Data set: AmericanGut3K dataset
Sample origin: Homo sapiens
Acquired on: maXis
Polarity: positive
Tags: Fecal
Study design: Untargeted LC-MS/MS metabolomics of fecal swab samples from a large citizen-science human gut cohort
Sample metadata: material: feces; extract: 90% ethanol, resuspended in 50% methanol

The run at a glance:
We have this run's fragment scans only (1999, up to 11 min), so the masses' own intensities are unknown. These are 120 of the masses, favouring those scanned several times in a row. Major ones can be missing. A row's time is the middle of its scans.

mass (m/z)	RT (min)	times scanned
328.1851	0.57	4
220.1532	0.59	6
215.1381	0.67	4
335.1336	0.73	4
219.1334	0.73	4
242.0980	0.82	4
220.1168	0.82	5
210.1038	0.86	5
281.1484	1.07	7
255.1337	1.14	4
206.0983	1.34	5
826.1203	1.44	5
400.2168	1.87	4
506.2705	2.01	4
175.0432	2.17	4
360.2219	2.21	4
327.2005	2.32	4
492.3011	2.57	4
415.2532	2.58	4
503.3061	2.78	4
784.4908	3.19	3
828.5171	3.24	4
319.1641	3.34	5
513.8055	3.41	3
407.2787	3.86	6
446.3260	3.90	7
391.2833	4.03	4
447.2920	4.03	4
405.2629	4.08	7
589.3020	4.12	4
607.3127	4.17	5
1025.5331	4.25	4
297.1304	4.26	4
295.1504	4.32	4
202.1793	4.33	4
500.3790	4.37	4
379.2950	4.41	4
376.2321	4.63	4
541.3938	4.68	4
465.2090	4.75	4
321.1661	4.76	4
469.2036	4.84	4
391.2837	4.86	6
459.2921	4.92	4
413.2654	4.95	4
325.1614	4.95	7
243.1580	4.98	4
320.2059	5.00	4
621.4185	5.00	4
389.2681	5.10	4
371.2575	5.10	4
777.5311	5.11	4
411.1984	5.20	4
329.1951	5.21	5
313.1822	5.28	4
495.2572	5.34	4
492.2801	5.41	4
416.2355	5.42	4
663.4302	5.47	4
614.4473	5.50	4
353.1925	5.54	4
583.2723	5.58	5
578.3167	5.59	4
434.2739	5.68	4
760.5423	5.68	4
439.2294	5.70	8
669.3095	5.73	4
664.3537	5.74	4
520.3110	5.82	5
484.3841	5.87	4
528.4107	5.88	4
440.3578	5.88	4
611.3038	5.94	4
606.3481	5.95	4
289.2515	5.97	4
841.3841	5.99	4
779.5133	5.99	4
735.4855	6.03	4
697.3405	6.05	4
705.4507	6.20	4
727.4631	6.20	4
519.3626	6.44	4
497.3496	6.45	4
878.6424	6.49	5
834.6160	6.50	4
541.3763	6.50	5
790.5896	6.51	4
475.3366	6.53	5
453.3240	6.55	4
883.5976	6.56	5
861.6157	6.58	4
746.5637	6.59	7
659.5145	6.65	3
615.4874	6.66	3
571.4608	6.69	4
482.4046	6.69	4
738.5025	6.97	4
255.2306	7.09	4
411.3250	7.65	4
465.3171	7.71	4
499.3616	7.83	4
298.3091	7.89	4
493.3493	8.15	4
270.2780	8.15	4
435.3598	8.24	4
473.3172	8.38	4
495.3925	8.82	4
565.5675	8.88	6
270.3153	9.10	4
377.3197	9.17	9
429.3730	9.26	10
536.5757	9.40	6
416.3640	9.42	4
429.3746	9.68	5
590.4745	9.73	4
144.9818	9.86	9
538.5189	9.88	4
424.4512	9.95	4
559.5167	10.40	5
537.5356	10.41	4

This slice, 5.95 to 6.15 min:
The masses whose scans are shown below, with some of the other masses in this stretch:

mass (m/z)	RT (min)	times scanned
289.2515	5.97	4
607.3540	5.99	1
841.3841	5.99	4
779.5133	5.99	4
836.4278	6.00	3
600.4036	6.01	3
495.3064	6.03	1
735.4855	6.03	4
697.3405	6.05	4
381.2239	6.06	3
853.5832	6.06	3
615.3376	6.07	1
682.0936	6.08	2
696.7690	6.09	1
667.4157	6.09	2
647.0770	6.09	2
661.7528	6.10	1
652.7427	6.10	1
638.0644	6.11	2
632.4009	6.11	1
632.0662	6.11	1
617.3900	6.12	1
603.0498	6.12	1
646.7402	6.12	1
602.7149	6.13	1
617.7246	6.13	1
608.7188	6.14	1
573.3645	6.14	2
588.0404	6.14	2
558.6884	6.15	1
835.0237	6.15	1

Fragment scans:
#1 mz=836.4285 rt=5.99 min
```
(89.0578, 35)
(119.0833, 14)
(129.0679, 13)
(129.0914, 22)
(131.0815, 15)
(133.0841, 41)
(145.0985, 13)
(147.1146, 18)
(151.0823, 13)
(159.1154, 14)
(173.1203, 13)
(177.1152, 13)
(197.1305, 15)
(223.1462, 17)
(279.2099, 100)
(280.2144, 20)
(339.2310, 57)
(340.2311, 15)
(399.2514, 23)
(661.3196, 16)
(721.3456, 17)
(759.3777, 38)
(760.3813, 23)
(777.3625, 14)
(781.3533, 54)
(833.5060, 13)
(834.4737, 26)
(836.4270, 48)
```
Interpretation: Ion formula probably C39H66NO18+. This ion alone may not settle the call.
Fragment ions: 133.0841 C6H13O3+; 159.1154 C12H15+; 197.1305 C15H17+; 223.1462 C17H19+; 279.2099 C21H27+; 339.2310 C23H31O2+; 340.2311 C15H34NO7+; 399.2514 C25H35O4+; 661.3196 C28H53O17+; 721.3456 C33H55NO16+•; 759.3777 C37H59O16+ (C2H7NO2 lost); 760.3813 C37H60O16+•; 836.4270 precursor

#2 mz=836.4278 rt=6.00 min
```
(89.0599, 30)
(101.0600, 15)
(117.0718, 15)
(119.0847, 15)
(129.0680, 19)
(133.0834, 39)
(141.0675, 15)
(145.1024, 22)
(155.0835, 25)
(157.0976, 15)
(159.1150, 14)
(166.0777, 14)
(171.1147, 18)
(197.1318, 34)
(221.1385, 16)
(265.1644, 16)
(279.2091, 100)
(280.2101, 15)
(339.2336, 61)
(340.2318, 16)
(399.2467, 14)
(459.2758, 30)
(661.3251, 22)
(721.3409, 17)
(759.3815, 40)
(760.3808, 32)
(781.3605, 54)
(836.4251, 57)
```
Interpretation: Ion formula probably C39H66NO18+. This ion alone may not settle the call.
Fragment ions: 89.0599 C4H9O2+; 101.0600 C5H9O2+; 119.0847 C9H11+; 129.0680 C10H9+; 155.0835 C12H11+; 159.1150 C12H15+; 171.1147 C13H15+; 197.1318 C15H17+; 221.1385 C13H19NO2+•; 265.1644 C12H25O6+; 279.2091 C21H27+; 339.2336 C16H35O7+; 340.2318 C15H34NO7+; 459.2758 C20H43O11+; 661.3251 C28H53O17+; 721.3409 C37H53O14+; 759.3815 C33H61NO18+•; 760.3808 C37H60O16+•; 836.4251 precursor

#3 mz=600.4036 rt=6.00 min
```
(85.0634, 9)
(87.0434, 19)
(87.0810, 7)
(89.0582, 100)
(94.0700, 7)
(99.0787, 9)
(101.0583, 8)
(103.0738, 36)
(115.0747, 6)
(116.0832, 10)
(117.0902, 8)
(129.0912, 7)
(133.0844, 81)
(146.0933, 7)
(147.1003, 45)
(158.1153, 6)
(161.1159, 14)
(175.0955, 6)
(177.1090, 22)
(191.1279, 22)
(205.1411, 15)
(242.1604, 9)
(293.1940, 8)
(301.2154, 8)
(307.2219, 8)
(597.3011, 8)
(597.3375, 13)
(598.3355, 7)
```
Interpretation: Low-mass fragments fit 89.0582 C4H9O2+, 87.0434 C4H7O2+. Often a marker: 89.0582 (polyethylene glycol unit); isomers are possible.

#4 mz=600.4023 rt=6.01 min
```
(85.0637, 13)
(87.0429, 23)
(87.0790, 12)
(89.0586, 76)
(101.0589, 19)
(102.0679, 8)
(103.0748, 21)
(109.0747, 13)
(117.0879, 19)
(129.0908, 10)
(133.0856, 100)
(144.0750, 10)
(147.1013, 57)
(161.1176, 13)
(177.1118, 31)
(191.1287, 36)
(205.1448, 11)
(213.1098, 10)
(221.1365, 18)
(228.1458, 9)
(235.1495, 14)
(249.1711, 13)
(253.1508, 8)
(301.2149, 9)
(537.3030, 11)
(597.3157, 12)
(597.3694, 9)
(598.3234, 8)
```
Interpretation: Low-mass fragments fit 147.1013 C7H15O3+, 144.0750 C5H10N3O2+, 133.0856 C6H13O3+, 129.0908 C7H13O2+, 109.0747 C6H9N2+, 89.0586 C4H9O2+, 87.0429 C4H7O2+. Often a marker: 133.0856 (polyethylene glycol unit), 89.0586 (polyethylene glycol unit); isomers are possible.

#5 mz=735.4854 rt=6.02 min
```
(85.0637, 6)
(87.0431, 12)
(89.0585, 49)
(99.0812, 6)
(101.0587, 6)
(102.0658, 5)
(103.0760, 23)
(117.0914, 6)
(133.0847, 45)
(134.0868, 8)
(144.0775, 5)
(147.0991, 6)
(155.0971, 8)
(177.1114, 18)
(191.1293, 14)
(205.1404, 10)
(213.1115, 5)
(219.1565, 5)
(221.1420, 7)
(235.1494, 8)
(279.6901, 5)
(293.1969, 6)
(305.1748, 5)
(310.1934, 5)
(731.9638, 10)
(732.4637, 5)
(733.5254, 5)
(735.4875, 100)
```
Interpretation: Low-mass fragments fit 89.0585 C4H9O2+, 87.0431 C4H7O2+. Often a marker: 89.0585 (polyethylene glycol unit); isomers are possible.

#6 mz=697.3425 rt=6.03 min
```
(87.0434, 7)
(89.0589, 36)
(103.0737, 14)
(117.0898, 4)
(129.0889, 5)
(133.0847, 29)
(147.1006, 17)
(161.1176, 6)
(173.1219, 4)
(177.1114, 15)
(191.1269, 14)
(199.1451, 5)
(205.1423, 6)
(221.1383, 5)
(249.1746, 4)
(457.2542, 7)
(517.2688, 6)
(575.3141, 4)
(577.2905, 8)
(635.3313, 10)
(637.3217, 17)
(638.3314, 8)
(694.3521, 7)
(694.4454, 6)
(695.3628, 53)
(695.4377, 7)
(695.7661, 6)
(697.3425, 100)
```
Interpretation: Low-mass fragments fit 89.0589 C4H9O2+, 87.0434 C4H7O2+. Often a marker: 89.0589 (polyethylene glycol unit); isomers are possible.

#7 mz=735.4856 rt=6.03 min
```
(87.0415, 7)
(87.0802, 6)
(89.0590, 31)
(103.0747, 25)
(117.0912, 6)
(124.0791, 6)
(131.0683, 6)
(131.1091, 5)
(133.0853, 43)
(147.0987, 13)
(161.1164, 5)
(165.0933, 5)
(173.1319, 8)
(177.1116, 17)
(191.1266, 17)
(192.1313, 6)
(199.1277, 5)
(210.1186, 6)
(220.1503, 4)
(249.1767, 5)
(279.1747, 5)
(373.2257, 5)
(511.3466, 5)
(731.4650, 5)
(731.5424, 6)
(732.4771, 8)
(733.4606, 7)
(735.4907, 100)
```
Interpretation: Low-mass fragments fit 173.1319 C13H17+, 161.1164 C8H17O3+, 133.0853 C6H13O3+, 117.0912 C6H13O2+, 89.0590 C4H9O2+, 87.0802 C5H11O+. Often a marker: 133.0853 (polyethylene glycol unit), 89.0590 (polyethylene glycol unit); isomers are possible.

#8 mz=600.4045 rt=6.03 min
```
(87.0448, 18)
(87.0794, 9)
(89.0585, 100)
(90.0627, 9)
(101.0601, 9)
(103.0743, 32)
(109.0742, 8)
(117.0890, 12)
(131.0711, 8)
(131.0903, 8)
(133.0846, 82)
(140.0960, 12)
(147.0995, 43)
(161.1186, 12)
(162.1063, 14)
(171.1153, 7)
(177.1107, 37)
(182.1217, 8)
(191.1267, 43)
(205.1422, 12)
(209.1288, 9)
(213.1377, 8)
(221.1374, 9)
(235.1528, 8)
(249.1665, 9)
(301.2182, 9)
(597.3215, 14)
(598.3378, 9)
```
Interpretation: Low-mass fragments fit 171.1153 C13H15+, 89.0585 C4H9O2+. Often a marker: 89.0585 (polyethylene glycol unit); isomers are possible.

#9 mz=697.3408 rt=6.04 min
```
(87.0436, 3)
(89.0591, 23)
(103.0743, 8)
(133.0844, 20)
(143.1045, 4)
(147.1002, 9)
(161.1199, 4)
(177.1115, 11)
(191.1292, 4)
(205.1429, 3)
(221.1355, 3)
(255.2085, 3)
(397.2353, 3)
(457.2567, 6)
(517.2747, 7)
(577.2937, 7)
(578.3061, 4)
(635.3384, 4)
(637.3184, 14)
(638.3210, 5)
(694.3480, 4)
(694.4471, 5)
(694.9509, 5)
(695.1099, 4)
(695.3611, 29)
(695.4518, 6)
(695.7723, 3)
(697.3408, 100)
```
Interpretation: Ion formula probably C33H54NaO14+. A better scan would help confirm this.
Fragment ions: 87.0436 C4H7O2+; 89.0591 C4H9O2+; 103.0743 C5H11O2+; 133.0844 C6H13O3+; 147.1002 C7H15O3+; 205.1429 C10H21O4+; 221.1355 C10H21O5+; 255.2085 C19H27+; 517.2747 C27H42NaO8+; 578.3061 C31H46O10+•; 635.3384 C32H52NaO11+ (CH2O3 lost); 697.3408 precursor

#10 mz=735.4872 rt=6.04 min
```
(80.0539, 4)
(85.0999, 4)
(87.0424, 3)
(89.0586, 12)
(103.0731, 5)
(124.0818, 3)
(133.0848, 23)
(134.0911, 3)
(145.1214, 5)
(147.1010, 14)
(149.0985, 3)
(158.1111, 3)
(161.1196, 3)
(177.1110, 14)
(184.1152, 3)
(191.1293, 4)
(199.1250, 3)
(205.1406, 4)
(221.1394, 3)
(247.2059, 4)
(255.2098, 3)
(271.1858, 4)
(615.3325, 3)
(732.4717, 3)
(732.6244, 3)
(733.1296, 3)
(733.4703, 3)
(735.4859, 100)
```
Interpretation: Low-mass fragments fit 147.1010 C7H15O3+, 89.0586 C4H9O2+, 85.0999 C6H13+. Often a marker: 89.0586 (polyethylene glycol unit); isomers are possible.

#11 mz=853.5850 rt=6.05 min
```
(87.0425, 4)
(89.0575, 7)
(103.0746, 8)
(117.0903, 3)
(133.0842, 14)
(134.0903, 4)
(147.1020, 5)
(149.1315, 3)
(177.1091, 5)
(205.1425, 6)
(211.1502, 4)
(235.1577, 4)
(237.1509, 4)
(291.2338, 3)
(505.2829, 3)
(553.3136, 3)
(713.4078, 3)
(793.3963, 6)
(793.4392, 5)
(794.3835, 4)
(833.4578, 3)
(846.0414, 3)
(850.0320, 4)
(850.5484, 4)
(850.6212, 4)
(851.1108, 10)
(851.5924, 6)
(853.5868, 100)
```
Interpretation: Low-mass fragments fit 149.1315 C11H17+, 87.0425 C4H7O2+.

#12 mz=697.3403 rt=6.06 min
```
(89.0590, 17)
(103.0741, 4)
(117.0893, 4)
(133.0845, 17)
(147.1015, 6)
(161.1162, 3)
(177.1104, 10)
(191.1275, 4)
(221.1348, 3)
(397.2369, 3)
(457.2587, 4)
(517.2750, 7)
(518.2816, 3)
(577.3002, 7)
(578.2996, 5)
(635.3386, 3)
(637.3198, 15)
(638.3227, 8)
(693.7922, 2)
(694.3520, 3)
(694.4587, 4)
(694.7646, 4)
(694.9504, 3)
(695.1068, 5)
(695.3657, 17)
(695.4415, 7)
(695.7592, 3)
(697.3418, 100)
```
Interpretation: Losses from the precursor: C6H12O6 to 517.2750. Low-mass fragments fit 147.1015 C7H15O3+, 89.0590 C4H9O2+. Often a marker: 89.0590 (polyethylene glycol unit); isomers are possible.

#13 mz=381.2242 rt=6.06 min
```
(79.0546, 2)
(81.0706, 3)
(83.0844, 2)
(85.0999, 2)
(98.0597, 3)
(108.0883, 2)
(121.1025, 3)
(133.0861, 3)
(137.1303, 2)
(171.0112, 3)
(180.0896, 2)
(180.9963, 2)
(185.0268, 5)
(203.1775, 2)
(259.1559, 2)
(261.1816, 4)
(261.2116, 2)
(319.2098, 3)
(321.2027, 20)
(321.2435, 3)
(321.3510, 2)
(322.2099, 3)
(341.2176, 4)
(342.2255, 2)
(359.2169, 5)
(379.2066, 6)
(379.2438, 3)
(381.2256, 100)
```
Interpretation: Losses from the precursor: C2H4O2 to 321.2027. Low-mass fragments fit 98.0597 C5H8NO+, 85.0999 C6H13+, 83.0844 C6H11+, 79.0546 C6H7+.

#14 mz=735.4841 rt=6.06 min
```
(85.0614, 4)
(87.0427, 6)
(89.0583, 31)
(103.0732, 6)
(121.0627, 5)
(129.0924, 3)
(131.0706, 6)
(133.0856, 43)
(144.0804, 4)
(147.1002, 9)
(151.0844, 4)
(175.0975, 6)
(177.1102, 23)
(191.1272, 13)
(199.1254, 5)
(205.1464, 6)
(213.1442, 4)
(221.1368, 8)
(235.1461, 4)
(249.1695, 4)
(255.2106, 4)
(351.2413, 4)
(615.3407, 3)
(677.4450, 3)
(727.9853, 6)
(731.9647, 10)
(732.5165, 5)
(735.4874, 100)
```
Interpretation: Low-mass fragments fit 144.0804 C10H10N+, 133.0856 C6H13O3+, 89.0583 C4H9O2+, 87.0427 C4H7O2+. Often a marker: 133.0856 (polyethylene glycol unit), 89.0583 (polyethylene glycol unit); isomers are possible.

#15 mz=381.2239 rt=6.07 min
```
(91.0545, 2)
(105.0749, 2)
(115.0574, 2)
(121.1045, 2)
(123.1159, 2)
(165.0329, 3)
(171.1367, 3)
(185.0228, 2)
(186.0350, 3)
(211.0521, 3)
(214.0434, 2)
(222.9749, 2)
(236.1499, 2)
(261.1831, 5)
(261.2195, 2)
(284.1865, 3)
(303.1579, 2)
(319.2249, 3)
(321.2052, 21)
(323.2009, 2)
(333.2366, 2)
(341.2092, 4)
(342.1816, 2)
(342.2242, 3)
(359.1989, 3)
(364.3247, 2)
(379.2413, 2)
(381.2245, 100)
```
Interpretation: Ion formula probably C19H34NaO6+. A better scan would help confirm this.

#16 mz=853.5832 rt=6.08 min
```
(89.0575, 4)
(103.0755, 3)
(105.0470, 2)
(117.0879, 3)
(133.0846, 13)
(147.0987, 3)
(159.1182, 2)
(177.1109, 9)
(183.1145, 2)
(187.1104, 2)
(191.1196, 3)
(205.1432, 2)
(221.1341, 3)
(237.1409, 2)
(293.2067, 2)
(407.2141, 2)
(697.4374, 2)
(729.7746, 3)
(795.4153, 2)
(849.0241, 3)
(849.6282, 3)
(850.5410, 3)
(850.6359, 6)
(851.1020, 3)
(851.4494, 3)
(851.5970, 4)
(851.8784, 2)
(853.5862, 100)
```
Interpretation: Ion formula probably C42H86NaO15+. This ion alone may not settle the call.

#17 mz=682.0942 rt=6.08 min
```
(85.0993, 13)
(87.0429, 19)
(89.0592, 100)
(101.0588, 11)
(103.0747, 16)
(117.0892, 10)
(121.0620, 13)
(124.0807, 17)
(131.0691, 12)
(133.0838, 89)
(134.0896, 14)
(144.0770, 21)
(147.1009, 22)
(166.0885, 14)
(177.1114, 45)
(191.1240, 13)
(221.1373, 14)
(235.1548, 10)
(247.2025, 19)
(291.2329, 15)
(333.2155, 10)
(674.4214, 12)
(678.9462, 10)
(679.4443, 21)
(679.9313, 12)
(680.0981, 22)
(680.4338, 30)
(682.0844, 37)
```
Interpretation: Low-mass fragments fit 147.1009 C7H15O3+, 89.0592 C4H9O2+, 87.0429 C4H7O2+. Often a marker: 89.0592 (polyethylene glycol unit); isomers are possible.

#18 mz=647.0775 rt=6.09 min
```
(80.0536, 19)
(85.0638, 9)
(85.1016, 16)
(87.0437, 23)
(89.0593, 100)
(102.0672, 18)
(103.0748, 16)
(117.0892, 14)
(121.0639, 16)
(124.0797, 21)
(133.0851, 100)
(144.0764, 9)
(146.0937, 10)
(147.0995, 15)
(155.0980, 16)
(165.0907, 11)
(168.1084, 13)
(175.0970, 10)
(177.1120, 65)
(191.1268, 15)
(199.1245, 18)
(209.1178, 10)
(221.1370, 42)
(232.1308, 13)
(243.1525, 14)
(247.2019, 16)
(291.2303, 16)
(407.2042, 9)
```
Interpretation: Low-mass fragments fit 165.0907 C10H13O2+, 89.0593 C4H9O2+, 87.0437 C4H7O2+. Often a marker: 89.0593 (polyethylene glycol unit); isomers are possible.

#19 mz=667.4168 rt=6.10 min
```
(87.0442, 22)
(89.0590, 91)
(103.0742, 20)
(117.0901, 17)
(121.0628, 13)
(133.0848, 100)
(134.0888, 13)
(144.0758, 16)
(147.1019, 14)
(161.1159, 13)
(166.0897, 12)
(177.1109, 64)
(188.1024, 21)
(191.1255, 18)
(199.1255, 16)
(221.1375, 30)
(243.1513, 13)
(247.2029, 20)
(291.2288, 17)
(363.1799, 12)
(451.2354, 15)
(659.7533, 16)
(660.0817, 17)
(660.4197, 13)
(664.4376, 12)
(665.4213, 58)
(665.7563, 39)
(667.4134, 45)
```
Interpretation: Low-mass fragments fit 89.0590 C4H9O2+, 87.0442 C4H7O2+. Often a marker: 89.0590 (polyethylene glycol unit); isomers are possible.

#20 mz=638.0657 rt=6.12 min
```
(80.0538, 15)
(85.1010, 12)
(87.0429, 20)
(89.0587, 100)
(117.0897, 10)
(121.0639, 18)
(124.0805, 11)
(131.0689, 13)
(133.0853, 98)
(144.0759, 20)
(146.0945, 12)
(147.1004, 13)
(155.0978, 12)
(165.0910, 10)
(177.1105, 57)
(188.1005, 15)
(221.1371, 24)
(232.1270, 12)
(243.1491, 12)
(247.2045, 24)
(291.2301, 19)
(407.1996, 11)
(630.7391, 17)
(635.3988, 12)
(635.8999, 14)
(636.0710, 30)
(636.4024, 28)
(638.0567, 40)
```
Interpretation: Low-mass fragments fit 133.0853 C6H13O3+, 89.0587 C4H9O2+, 87.0429 C4H7O2+, 85.1010 C6H13+. Often a marker: 133.0853 (polyethylene glycol unit), 89.0587 (polyethylene glycol unit); isomers are possible.

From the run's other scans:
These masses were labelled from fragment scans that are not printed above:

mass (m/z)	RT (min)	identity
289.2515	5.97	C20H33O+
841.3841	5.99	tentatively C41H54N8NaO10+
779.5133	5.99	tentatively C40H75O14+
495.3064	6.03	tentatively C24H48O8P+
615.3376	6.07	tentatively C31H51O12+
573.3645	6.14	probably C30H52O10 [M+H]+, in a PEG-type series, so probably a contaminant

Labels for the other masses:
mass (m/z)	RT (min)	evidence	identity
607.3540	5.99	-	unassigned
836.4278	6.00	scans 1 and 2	tentatively C39H66NO18+
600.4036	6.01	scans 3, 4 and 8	unassigned
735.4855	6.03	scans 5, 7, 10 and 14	unassigned
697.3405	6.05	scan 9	tentatively C33H54NaO14+
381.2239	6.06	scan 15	tentatively C19H34NaO6+
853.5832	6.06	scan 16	tentatively C42H86NaO15+
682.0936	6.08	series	probably an ethoxylated polymer, in a series with steps of C2H4O
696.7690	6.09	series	probably an ethoxylated polymer, in a series with steps of C2H4O
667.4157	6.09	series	probably an ethoxylated polymer, in a series with steps of C2H4O
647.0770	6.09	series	probably an ethoxylated polymer, in a series with steps of C2H4O
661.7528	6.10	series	probably an ethoxylated polymer, in a series with steps of C2H4O
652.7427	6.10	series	probably an ethoxylated polymer, in a series with steps of C2H4O
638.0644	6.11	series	probably an ethoxylated polymer, in a series with steps of C2H4O
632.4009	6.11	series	probably an ethoxylated polymer, in a series with steps of C2H4O
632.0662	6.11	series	probably an ethoxylated polymer, in a series with steps of C2H4O
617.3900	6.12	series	probably an ethoxylated polymer, in a series with steps of C2H4O
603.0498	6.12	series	probably an ethoxylated polymer, in a series with steps of C2H4O
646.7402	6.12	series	probably an ethoxylated polymer, in a series with steps of C2H4O
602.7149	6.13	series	probably an ethoxylated polymer, in a series with steps of C2H4O
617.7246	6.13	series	probably an ethoxylated polymer, in a series with steps of C2H4O
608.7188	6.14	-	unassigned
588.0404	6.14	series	probably an ethoxylated polymer, in a series with steps of C2H4O
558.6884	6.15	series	probably an ethoxylated polymer, in a series with steps of C2H4O
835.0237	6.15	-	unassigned